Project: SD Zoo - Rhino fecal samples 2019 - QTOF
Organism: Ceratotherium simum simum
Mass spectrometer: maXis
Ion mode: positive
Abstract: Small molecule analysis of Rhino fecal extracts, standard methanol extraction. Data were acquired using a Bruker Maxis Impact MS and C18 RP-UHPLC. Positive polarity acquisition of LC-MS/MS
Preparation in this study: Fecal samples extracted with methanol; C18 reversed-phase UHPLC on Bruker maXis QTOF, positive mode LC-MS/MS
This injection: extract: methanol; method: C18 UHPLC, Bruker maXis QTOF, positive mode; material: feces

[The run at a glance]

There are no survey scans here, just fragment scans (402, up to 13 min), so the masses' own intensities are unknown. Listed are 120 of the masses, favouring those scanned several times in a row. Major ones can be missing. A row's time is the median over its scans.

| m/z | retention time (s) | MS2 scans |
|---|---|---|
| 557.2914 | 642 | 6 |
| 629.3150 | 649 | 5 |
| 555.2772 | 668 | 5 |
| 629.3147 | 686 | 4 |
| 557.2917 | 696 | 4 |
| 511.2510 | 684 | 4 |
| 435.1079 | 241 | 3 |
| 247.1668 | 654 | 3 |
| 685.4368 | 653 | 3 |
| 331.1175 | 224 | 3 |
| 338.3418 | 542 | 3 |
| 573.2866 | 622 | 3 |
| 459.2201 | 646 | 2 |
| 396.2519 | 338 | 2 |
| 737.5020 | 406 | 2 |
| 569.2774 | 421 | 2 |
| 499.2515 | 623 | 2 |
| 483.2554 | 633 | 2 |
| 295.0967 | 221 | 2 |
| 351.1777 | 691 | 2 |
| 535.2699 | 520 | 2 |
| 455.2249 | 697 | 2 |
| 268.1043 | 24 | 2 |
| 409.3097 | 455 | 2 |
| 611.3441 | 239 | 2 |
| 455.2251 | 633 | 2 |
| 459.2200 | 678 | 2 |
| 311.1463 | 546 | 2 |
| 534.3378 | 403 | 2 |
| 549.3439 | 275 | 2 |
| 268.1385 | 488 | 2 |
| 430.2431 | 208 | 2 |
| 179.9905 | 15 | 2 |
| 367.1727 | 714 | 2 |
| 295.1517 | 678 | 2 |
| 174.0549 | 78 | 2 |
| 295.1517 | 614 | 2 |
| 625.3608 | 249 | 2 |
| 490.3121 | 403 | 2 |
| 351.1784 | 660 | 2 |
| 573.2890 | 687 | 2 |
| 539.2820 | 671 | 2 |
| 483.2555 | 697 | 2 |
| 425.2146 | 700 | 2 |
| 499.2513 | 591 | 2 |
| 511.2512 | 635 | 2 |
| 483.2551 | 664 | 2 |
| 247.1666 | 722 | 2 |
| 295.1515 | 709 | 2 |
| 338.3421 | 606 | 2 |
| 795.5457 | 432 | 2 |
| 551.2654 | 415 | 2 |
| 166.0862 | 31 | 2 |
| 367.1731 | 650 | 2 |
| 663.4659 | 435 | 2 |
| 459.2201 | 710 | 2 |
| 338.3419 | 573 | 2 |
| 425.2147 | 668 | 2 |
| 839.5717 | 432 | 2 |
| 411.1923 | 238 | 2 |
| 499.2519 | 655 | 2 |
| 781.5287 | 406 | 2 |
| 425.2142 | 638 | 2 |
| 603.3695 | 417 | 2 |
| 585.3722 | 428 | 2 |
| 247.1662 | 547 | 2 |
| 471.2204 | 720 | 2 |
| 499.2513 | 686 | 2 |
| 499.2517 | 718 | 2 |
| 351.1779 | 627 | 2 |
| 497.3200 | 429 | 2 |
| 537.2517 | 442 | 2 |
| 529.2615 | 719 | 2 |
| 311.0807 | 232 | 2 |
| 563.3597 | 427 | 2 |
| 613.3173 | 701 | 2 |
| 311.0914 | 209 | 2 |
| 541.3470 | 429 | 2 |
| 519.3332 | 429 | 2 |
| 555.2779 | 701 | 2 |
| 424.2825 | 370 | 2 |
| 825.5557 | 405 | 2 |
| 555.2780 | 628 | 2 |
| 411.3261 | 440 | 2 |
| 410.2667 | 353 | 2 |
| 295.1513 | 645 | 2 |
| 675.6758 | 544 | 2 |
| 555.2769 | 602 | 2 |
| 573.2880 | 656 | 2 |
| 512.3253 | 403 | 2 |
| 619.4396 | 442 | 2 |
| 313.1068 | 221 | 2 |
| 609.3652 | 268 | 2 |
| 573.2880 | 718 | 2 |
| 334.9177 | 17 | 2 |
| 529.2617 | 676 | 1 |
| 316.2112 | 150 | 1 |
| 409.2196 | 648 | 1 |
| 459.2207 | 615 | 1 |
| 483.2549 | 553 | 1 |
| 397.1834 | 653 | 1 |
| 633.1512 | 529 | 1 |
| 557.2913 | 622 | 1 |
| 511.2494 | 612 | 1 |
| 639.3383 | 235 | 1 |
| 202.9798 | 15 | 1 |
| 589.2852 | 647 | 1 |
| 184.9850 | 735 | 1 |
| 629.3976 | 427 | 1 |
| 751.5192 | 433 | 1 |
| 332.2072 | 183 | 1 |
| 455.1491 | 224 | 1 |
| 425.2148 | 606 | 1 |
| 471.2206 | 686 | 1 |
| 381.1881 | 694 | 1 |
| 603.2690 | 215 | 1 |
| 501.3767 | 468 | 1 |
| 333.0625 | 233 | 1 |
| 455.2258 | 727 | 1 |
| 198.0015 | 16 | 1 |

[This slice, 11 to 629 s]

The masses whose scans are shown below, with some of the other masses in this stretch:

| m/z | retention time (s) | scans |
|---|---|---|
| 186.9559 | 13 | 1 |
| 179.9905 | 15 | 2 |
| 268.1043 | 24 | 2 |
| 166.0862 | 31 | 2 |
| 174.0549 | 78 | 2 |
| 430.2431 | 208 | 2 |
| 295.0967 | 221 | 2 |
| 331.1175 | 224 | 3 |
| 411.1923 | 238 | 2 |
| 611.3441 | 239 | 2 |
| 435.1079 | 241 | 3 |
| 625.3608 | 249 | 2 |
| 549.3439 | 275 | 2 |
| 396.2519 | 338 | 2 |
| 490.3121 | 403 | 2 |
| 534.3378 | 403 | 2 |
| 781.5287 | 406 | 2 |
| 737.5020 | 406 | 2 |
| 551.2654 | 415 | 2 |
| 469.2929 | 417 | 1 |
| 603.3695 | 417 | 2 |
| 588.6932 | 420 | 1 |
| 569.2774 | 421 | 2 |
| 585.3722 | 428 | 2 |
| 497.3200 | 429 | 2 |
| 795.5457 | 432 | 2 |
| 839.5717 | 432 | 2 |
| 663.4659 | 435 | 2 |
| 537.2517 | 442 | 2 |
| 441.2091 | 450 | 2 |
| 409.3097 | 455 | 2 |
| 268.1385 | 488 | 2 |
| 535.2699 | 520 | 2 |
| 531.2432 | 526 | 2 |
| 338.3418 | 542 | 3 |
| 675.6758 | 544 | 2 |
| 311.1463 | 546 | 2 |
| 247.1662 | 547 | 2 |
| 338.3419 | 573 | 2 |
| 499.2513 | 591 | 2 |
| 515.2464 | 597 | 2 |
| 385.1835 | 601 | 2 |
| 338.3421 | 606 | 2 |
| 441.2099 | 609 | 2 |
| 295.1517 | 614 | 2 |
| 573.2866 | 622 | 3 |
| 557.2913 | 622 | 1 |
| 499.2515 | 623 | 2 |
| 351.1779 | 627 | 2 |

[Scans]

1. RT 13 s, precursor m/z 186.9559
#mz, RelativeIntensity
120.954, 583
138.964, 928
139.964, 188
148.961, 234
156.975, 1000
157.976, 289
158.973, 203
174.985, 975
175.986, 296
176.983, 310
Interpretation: Reads as inorganic or metal-containing ion. Estimated probability 0.80.

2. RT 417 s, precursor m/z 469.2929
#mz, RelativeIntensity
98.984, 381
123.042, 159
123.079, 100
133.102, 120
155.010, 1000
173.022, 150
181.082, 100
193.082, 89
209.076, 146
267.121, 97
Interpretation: No formula scored well. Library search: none.

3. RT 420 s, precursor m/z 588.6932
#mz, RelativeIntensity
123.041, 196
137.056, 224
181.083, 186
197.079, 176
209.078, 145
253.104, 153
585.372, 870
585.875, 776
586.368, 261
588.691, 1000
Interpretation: No formula scored well. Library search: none.

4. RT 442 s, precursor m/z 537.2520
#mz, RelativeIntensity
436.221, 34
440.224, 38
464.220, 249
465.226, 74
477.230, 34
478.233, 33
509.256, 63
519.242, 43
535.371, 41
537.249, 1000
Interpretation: Ion formula probably C32H33N4O4+. A better scan would help confirm this. Estimated probability 0.73.
Ranked candidates for C32H32N4O4 [M+H]+:
C=Cc1c(C)c2cc3nc(cc4[nH]c(cc5nc(cc1[nH]2)C(C)=C5CC)c(C)c4C(=O)O)C(CCC(=O)O)=C3C 0.07
CCC1=C(C)C2=CC3=NC(=CC4=NC(=CC5=NC(=CC1=N2)C(C)=C5)C(C)=C4CCC(=O)O)C(CCC(=O)O)=C3C 0.04
other 0.89
Assigned peaks:
440.224 C29H30NO3+ (loss of C3H3N3O)
464.220 C31H30NO3+ (loss of CH3N3O)
477.230 C30H29N4O2+ (loss of C2H4O2)
509.256 C31H33N4O3+ (loss of CO)
519.242 C32H31N4O3+ (loss of H2O)
537.249 C32H33N4O4+ (precursor)

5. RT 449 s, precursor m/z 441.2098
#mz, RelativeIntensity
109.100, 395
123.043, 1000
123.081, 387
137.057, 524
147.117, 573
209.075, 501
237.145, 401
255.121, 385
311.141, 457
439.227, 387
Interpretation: Ion formula probably C22H33O9+. A better scan would help confirm this. Some main peaks are unassigned, so the spectrum may be mixed.

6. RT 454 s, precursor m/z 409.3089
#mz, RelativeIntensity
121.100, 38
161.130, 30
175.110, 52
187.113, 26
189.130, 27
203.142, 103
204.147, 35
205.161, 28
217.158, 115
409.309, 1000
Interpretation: Ion C28H41O2+, likely [M+H]+ of C28H40O2; structure open. A better scan would help confirm this. Estimated probability 0.89.
Ranked candidates for C28H40O2 [M+H]+:
CC1CC(=O)CC2(C)C1CCC1(C)C2CC=C2C3=C(CCC(C)(C)C3=O)CCC21C 0.22
CC1(C)CC(=O)C2=C(C1)C1=CCC3C(C)(CCC4C(C)(C)C(=O)CCC43C)C1CC2 0.11
other 0.67
Assigned peaks:
187.113 C13H15O+
203.142 C14H19O+
217.158 C15H21O+
409.309 C28H41O2+ (precursor)

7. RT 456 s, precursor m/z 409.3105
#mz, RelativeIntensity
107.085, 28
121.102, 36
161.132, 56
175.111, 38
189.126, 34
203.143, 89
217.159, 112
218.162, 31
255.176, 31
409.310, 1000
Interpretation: Ion formula probably C28H41O2+. Estimated probability 0.59.
Ranked candidates for C28H40O2 [M+H]+:
CC1CC(=O)CC2(C)C1CCC1(C)C2CC=C2C3=C(CCC(C)(C)C3=O)CCC21C 0.13
ganodesterone, CC(C)C(C)C=CC(C)C1CCC2C3=CC(=O)C4=CC(=O)CCC4(C)C3CCC21C 0.03
C=C(C)c1cc(C(C)(C)C)cc(Cc2cc(C(C)(C)C)cc(C(C)(C)C)c2O)c1O 0.03
other 0.81
Assigned peaks:
107.085 C8H11+
121.102 C9H13+
161.132 C12H17+
175.111 C12H15O+
189.126 C13H17O+
203.143 C14H19O+
217.159 C15H21O+
255.176 C18H23O+
409.310 C28H41O2+ (precursor)

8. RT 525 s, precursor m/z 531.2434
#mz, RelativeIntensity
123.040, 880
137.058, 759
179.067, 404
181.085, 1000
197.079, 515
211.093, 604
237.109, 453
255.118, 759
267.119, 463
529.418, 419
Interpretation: Ion formula probably C25H39O12+. A better scan would help confirm this. Some main peaks are unassigned, so the spectrum may be mixed.

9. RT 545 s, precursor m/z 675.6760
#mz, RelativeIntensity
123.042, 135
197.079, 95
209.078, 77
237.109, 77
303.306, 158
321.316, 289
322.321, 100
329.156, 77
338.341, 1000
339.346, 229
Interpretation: Ion formula probably C44H87N2O2+. A better scan would help confirm this. Estimated probability 0.77.
Assigned peaks:
303.306 C22H39+
321.316 C22H41O+
338.341 C22H44NO+

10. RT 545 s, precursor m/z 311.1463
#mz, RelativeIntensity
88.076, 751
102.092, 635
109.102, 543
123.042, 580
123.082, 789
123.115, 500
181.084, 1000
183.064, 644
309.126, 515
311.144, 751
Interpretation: Ion formula probably C14H24NaO6+. A better scan would help confirm this. Estimated probability 0.80.
Assigned peaks:
109.102 C8H13+
311.144 C14H24NaO6+ (precursor)

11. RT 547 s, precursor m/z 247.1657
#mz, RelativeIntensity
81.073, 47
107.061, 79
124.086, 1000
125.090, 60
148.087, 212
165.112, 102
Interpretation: Ion formula probably C12H19N6+. Estimated probability 0.74.
Assigned peaks:
107.061 C6H7N2+
124.086 C6H10N3+
148.087 C8H10N3+ (loss of C4H9N3)
165.112 C8H13N4+ (loss of C4H6N2)

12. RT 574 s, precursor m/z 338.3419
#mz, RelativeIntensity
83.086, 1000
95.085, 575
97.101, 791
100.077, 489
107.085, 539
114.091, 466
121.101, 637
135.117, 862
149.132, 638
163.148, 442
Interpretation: Ion C22H44NO+, likely [M+H]+ of C22H43NO; structure open. Estimated probability 0.96.
Assigned peaks:
83.086 C6H11+
95.085 C7H11+
97.101 C7H13+
100.077 C5H10NO+
107.085 C8H11+
114.091 C6H12NO+
121.101 C9H13+
135.117 C10H15+
149.132 C11H17+
163.148 C12H19+

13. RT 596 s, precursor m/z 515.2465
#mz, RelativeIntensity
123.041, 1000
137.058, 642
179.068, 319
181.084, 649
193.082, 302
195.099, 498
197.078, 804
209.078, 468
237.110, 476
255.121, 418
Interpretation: Ion formula probably C23H40NaO11+. A better scan would help confirm this. Estimated probability 0.73.

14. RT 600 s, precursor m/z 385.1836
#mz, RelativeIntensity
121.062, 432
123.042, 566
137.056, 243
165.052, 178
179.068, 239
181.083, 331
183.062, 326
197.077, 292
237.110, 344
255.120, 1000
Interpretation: Tentative formulas, best first: C17H30NaO8+ 0.15. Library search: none.

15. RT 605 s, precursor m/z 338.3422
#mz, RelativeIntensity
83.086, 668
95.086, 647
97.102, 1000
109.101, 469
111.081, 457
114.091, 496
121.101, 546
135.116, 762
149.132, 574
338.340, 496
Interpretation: Ion C22H44NO+, likely [M+H]+ of C22H43NO; structure open. Estimated probability 0.95. Class: Fatty Acyls.
Assigned peaks:
83.086 C6H11+
95.086 C7H11+
97.102 C7H13+
109.101 C8H13+
111.081 C7H11O+
114.091 C6H12NO+
121.101 C9H13+
135.116 C10H15+
149.132 C11H17+
338.340 C22H44NO+ (precursor)

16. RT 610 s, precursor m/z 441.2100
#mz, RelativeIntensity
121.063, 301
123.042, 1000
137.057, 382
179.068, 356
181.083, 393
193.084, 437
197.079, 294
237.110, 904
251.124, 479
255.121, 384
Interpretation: Ion C20H34NaO9+, likely [M+Na]+ of C20H34O9; structure open. A better scan would help confirm this. Estimated probability 0.79.
Assigned peaks:
121.063 C6H10NaO+
251.124 C12H20NaO4+

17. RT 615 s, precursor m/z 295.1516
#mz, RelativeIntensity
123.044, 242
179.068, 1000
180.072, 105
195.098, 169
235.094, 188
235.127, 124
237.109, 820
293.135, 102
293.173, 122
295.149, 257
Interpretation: Ion formula probably C14H24NaO5+. Estimated probability 0.80.
Ranked candidates for C14H24O5 [M+Na]+:
1,2-bis[(4S)-2,2-dimethyl-1,3-dioxolan-4-yl]but-3-en-2-ol, C=CC(O)(CC1COC(C)(C)O1)C1COC(C)(C)O1 0.16
other 0.84
Assigned peaks:
235.094 C11H16NaO4+ (loss of C3H8O)

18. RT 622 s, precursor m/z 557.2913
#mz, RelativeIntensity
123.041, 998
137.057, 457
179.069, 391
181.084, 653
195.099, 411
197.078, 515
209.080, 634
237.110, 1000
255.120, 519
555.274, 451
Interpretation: Tentative formulas, best first: C26H46NaO11+ 0.11. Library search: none.

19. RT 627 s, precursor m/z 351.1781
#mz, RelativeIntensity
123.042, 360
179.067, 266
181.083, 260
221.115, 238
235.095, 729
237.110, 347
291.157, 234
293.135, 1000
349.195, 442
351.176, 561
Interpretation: Ion C17H28NaO6+, likely [M+Na]+ of C17H28O6; structure open. Estimated probability 0.82.
Assigned peaks:
221.115 C11H18NaO3+
235.095 C11H16NaO4+
291.157 C15H24NaO4+ (loss of C2H4O2)
293.135 C14H22NaO5+ (loss of C3H6O)
351.176 C17H28NaO6+ (precursor)

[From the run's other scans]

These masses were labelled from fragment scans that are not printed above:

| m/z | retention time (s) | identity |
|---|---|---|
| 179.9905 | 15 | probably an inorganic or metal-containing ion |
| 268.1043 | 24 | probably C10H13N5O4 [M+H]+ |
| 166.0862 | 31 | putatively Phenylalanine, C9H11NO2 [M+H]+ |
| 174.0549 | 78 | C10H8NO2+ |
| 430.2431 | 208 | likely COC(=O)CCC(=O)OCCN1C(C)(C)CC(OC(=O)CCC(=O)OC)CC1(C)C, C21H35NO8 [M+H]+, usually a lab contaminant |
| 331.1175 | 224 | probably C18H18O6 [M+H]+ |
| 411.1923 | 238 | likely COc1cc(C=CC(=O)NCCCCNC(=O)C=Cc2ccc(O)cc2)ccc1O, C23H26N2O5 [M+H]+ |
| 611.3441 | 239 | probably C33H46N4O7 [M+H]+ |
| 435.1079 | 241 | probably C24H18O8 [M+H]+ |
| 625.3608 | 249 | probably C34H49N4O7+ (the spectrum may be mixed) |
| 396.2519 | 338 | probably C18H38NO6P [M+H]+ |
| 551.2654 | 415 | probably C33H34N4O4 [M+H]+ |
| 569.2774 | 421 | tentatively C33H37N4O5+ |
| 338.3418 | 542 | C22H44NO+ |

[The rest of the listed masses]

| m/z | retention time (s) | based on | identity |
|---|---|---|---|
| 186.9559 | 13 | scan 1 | probably an inorganic or metal-containing ion |
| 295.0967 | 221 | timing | probably [M+H-2H2O]+ of the molecule that gives 331.1175 (C18H18O6) |
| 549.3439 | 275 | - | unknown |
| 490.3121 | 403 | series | probably an ethoxylated polymer, in a series 44.026 Da apart in neutral mass |
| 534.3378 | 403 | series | probably an ethoxylated polymer, in a series 44.026 Da apart in neutral mass |
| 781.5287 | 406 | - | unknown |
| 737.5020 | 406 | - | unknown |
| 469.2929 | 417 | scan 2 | unknown |
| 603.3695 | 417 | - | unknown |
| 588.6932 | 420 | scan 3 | unknown |
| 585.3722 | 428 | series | probably an ethoxylated polymer, in a series 44.026 Da apart in neutral mass |
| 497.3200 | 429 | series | probably an ethoxylated polymer, in a series 44.026 Da apart in neutral mass |
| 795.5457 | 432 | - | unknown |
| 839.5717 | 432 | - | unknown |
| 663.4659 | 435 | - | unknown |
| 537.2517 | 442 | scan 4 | tentatively C32H33N4O4+ |
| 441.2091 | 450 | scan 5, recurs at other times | tentatively C22H33O9+ (the spectrum may be mixed) (perhaps background, or a peak's tail) |
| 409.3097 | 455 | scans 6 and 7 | probably C28H40O2 [M+H]+ |
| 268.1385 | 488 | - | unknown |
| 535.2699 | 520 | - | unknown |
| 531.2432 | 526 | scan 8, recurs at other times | tentatively C25H39O12+ (the spectrum may be mixed) (perhaps background, or a peak's tail) |
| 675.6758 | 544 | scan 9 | tentatively C44H87N2O2+ |
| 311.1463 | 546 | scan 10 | tentatively C14H24NaO6+ |
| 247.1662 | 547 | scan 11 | tentatively C12H19N6+ |
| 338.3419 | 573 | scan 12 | probably C22H43NO [M+H]+ |
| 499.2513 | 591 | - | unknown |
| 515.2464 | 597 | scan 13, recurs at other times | tentatively C23H40NaO11+ (perhaps background, or a peak's tail) |
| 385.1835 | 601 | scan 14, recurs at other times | unknown (perhaps background, or a peak's tail) |
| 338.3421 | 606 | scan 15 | probably C22H43NO [M+H]+ |
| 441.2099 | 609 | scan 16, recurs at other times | probably C20H34O9 [M+Na]+ (perhaps background, or a peak's tail) |
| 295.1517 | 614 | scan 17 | tentatively C14H24NaO5+ |
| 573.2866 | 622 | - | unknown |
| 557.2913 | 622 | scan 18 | unknown |
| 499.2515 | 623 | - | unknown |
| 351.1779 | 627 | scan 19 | probably C17H28O6 [M+Na]+ |

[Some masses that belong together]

- At 224 s, 2 masses probably come from one molecule, C18H18O6: 331.1175 [M+H]+ and 295.0967 [M+H-2H2O]+.